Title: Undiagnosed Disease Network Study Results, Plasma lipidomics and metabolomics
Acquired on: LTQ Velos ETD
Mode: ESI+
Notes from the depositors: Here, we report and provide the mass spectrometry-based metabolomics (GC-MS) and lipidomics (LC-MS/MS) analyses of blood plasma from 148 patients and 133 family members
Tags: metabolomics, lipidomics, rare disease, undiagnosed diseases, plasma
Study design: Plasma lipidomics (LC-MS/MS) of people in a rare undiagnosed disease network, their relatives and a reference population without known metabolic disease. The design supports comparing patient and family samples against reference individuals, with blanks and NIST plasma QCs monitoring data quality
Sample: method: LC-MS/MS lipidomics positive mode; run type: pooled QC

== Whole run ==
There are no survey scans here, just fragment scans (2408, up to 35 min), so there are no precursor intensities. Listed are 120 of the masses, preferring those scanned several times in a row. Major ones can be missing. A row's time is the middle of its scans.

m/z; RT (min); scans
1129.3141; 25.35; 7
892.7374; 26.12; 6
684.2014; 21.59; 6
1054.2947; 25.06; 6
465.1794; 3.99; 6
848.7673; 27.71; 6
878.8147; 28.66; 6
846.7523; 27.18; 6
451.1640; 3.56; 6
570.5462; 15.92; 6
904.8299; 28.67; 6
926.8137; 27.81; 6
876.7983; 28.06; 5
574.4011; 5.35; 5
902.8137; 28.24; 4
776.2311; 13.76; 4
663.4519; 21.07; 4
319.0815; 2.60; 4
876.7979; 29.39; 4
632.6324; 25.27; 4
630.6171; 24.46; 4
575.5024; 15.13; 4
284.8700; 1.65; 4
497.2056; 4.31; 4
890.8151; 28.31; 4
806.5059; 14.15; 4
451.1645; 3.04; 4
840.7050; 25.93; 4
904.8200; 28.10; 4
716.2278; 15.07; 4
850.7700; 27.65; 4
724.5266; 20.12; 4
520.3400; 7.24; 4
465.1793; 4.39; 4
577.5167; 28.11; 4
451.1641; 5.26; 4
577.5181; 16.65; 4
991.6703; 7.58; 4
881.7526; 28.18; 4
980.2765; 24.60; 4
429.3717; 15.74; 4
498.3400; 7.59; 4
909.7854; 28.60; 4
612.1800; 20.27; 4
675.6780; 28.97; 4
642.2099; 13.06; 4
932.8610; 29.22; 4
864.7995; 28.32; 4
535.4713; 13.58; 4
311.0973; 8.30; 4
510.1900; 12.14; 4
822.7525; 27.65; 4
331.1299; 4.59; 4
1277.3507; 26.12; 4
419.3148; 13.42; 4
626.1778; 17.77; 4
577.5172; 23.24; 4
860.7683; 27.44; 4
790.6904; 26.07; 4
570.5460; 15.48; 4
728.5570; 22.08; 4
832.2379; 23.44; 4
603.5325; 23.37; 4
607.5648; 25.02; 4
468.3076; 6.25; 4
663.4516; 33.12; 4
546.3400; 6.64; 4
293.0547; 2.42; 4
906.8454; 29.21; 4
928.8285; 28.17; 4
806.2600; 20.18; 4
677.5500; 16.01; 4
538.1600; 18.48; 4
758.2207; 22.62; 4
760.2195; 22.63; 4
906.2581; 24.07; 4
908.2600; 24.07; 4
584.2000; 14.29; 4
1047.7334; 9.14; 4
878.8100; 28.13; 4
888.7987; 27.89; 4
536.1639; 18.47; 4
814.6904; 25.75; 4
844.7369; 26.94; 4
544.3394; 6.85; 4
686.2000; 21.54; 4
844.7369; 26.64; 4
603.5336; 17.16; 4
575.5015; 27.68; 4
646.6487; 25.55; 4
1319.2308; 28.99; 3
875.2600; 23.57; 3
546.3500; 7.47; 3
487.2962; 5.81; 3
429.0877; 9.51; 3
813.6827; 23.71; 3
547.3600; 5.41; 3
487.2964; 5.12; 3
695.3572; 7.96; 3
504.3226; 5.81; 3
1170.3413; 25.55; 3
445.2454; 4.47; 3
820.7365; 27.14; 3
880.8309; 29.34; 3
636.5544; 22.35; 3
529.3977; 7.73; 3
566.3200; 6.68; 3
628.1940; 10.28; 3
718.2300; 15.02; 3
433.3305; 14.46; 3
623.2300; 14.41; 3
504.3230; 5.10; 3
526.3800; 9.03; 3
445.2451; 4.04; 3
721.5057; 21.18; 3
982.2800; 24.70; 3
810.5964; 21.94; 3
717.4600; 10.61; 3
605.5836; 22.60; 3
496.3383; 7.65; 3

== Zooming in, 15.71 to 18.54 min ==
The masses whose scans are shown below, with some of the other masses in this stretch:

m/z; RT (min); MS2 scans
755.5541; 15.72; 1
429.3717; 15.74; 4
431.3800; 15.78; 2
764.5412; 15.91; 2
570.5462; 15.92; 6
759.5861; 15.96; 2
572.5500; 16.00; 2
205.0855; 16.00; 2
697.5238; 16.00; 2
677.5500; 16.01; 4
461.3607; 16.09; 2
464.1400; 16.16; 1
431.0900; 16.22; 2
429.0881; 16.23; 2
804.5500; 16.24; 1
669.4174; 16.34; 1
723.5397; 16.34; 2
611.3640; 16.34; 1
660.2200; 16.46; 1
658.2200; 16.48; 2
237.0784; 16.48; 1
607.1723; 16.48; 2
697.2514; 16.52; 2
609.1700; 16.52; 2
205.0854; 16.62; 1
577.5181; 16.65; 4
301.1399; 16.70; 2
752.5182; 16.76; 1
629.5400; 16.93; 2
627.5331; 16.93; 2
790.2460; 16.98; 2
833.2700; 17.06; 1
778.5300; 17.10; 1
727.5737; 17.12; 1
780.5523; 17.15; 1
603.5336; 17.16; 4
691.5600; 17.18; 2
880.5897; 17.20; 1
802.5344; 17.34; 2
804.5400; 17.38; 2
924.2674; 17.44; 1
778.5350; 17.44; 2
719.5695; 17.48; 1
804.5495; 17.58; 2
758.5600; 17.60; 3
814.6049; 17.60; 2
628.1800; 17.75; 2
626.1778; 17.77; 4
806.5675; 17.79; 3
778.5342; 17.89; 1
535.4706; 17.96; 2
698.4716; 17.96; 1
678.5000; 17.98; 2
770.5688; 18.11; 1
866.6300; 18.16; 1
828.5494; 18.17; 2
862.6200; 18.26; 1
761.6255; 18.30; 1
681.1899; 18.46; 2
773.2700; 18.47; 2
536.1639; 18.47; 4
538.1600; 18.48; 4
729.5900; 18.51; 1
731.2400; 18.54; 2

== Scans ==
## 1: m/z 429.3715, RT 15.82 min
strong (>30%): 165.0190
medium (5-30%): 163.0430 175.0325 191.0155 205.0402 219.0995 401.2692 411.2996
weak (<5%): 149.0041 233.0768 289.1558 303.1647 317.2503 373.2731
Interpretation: Composition C29H49O2+; not identified further. This scan alone may not settle the call. Much of the strong signal is not assigned to this ion.

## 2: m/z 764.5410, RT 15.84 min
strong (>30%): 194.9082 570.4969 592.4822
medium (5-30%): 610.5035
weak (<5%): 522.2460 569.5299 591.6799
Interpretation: Ion formula probably C40H79NO10P+. This scan alone may not settle the call.

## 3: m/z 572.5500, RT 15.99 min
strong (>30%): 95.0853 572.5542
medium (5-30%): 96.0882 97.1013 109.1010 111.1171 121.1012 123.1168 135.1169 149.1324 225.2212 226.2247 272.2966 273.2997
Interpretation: Small ions: 149.1324 C11H17+, 135.1169 C10H15+, 123.1168 C9H15+, 121.1012 C9H13+, 111.1171 C8H15+, 109.1010 C8H13+, 97.1013 C7H13+, 95.0853 C7H11+. No confident formula. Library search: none.

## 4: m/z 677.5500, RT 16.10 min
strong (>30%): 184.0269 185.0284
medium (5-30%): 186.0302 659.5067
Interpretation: Reads as inorganic or metal-containing ion. This scan alone may not settle the call.

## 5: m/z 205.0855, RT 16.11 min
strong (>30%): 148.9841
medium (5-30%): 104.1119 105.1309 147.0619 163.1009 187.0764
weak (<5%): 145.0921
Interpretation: Ion formula probably C12H13O3+. This scan alone may not settle the call. Much of the strong signal is not assigned to this ion.

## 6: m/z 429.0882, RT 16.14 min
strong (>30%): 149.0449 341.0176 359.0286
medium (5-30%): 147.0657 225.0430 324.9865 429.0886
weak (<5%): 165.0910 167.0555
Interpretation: Reads as siloxane background ion.

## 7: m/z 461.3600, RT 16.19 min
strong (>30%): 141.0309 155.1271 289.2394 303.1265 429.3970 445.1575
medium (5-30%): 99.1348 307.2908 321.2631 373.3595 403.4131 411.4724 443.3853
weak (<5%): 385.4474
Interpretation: Ion formula probably C29H49O4+. This scan alone may not settle the call. Much of the strong signal is not assigned to this ion.

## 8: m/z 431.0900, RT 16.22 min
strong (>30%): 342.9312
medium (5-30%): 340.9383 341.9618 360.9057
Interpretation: Reads as inorganic or metal-containing ion. This scan alone may not settle the call.

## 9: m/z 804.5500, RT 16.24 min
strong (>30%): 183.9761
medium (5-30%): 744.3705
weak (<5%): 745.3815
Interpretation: Ion formula probably C46H79NO8P+.

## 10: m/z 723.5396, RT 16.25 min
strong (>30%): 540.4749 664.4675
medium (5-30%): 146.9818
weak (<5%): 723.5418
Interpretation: A weak lead: SM 34:2;O2, C39H77N2O6P, [M+Na]+.
Peak formulas, by exact mass:
  146.9818 C2H5NaO4P+
  664.4675 C36H68NNaO6P+
  723.5418 precursor

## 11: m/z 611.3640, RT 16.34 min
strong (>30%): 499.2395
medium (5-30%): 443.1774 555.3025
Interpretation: Ion formula probably C40H52O3P+. Class: Benzene and substituted derivatives.
Peak formulas, by exact mass:
  443.1774 C28H28O3P+
  499.2395 C32H36O3P+
  555.3025 C36H44O3P+
Candidates for C40H51O3P [M+H]+, with the chance of each:
  10% CC(C)(C)c1ccc(OP(Oc2ccc(-c3ccccc3)cc2)Oc2ccc(C(C)(C)C)cc2C(C)(C)C)c(C(C)(C)C)c1 (in silico)
  90% other

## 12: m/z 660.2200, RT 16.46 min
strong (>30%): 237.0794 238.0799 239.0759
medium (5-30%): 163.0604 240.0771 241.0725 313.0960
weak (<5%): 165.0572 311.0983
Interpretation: Tentative formulas, best first: C31H38N3O11S+ 0.15. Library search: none.

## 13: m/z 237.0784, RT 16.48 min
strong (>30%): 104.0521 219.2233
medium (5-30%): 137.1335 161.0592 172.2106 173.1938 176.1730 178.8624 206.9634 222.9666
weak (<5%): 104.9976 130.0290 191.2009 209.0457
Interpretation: Ion formula probably C12H14ClN2O+. This scan alone may not settle the call. Much of the strong signal is not assigned to this ion.

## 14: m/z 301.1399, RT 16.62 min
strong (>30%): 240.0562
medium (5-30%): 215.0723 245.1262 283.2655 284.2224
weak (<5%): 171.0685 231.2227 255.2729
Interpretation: Ion formula probably C16H22NaO4+. This scan alone may not settle the call.

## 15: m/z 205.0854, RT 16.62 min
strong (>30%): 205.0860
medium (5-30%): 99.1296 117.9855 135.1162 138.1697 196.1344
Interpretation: Ion formula probably C12H13O3+. This scan alone may not settle the call.

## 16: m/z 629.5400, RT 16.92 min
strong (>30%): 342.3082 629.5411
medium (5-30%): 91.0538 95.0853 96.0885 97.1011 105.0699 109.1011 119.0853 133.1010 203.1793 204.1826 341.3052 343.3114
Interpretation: Ion formula probably C41H71O4+. Class: Glycerolipids. The selected precursor is its M+2 isotope peak.

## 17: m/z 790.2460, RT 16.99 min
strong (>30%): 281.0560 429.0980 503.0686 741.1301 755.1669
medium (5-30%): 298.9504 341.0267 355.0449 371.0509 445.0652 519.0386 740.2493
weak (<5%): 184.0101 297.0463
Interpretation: Reads as siloxane background ion. This scan alone may not settle the call.

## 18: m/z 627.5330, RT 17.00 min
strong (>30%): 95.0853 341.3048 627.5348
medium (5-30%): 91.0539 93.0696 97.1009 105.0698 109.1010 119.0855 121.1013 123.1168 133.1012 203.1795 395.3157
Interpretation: Ion formula probably C41H71O4+.
Peak formulas, by exact mass:
  91.0539 C7H7+
  93.0696 C7H9+
  95.0853 C7H11+
  97.1009 C7H13+
  105.0698 C8H9+
  109.1010 C8H13+
  119.0855 C9H11+
  121.1013 C9H13+
  123.1168 C9H15+
  133.1012 C10H13+
  203.1795 C15H23+
  341.3048 C21H41O3+
  395.3157 C24H43O4+
  627.5348 precursor

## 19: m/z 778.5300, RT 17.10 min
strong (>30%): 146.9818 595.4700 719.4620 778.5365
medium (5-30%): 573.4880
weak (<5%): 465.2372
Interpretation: Ion formula probably C42H78NNaO8P+. Class: Glycerophospholipids.
Peak formulas, by exact mass:
  146.9818 C2H5NaO4P+
  573.4880 C37H65O4+
  719.4620 C39H69NaO8P+
  778.5365 precursor

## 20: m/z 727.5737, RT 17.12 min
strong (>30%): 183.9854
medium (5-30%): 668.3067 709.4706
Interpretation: Ion formula probably C41H80N2O6P+. This scan alone may not settle the call. Much of the strong signal is not assigned to this ion.

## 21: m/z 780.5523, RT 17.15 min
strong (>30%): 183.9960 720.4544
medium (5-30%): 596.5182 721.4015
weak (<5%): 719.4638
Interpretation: Ion formula probably C44H79NO8P+. This scan alone may not settle the call.

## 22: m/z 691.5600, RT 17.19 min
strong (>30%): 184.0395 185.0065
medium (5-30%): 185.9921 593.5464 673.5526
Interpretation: Reads as inorganic or metal-containing ion. This scan alone may not settle the call.

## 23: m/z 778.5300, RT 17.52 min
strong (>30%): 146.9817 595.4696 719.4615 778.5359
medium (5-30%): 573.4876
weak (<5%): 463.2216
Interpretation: Ion formula probably C42H78NNaO8P+. Class: Glycerophospholipids.
Peak formulas, by exact mass:
  146.9817 C2H5NaO4P+
  719.4615 C39H69NaO8P+
  778.5359 precursor

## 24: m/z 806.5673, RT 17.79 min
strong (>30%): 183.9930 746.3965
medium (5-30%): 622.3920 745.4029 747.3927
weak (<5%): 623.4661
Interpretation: Ion formula probably C46H81NO8P+. This scan alone may not settle the call.

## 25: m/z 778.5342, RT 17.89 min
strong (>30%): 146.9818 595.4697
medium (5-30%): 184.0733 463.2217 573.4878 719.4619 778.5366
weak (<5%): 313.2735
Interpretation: Ion formula probably C42H78NNaO8P+. Class: Glycerophospholipids.
Peak formulas, by exact mass:
  146.9818 C2H5NaO4P+
  463.2217 C23H37NaO6P+
  573.4878 C37H65O4+
  719.4619 C39H69NaO8P+
  778.5366 precursor

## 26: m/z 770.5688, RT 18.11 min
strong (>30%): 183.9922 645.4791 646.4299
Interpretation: Ion formula probably C43H81NO8P+.

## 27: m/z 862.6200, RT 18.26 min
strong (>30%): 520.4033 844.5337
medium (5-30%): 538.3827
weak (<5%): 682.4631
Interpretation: Ion formula probably C46H88NO13+. This scan alone may not settle the call. Much of the strong signal is not assigned to this ion.

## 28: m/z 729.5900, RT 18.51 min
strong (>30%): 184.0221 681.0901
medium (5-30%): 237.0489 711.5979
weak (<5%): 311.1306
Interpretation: Ion formula probably C41H82N2O6P+. This scan alone may not settle the call. Much of the strong signal is not assigned to this ion.

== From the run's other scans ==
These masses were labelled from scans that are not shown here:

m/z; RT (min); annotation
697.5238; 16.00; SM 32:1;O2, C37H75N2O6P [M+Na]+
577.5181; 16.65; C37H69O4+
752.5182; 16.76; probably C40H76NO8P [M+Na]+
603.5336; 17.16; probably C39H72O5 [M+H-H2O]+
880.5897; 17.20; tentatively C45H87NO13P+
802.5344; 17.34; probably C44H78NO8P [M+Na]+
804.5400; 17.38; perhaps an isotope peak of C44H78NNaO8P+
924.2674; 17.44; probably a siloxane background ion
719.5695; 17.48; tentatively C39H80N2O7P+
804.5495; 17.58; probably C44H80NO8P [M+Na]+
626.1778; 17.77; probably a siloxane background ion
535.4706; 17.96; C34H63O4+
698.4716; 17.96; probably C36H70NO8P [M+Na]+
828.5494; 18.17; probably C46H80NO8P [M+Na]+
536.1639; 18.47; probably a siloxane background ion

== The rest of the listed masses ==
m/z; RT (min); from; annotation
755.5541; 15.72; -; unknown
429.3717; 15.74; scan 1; probably C29H49O2+ (the spectrum may be mixed)
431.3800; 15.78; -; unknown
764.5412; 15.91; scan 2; tentatively C40H79NO10P+
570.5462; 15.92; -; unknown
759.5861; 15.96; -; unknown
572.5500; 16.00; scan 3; unknown
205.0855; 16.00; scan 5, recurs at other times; tentatively C12H13O3+ (the spectrum may be mixed) (perhaps background, or a peak's tail)
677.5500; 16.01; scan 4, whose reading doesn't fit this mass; unknown
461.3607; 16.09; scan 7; tentatively C29H49O4+ (the spectrum may be mixed)
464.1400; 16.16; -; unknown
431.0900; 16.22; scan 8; probably an inorganic or metal-containing ion
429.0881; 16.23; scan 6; probably a siloxane background ion
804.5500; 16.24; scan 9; tentatively C46H79NO8P+
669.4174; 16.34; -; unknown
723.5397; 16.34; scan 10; tentatively SM 34:2;O2, C39H77N2O6P [M+Na]+
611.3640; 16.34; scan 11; tentatively C40H52O3P+
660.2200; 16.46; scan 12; unknown
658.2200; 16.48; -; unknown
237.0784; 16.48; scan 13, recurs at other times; tentatively C12H14ClN2O+ (the spectrum may be mixed) (perhaps background, or a peak's tail)
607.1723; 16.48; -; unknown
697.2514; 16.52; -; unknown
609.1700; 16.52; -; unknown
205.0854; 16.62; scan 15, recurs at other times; tentatively C12H13O3+ (perhaps background, or a peak's tail)
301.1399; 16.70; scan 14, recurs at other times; tentatively C16H22NaO4+ (perhaps background, or a peak's tail)
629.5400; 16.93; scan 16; perhaps an isotope peak of C41H71O4+
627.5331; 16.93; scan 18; tentatively C41H71O4+
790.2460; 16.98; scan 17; probably a siloxane background ion
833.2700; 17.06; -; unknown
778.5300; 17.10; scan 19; tentatively C42H78NNaO8P+
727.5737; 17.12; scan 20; tentatively C41H80N2O6P+ (the spectrum may be mixed)
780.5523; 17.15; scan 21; tentatively C44H79NO8P+
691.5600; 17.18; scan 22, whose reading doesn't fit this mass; unknown
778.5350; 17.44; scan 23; tentatively C42H78NNaO8P+
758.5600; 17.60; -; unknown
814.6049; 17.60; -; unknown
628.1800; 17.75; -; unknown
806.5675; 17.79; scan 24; tentatively C46H81NO8P+
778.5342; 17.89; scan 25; tentatively C42H78NNaO8P+
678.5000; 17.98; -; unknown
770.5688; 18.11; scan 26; tentatively C43H81NO8P+
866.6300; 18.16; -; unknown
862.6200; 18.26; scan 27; tentatively C46H88NO13+ (the spectrum may be mixed)
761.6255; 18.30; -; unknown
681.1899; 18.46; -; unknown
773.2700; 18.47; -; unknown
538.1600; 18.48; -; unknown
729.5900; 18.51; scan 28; tentatively C41H82N2O6P+ (the spectrum may be mixed)
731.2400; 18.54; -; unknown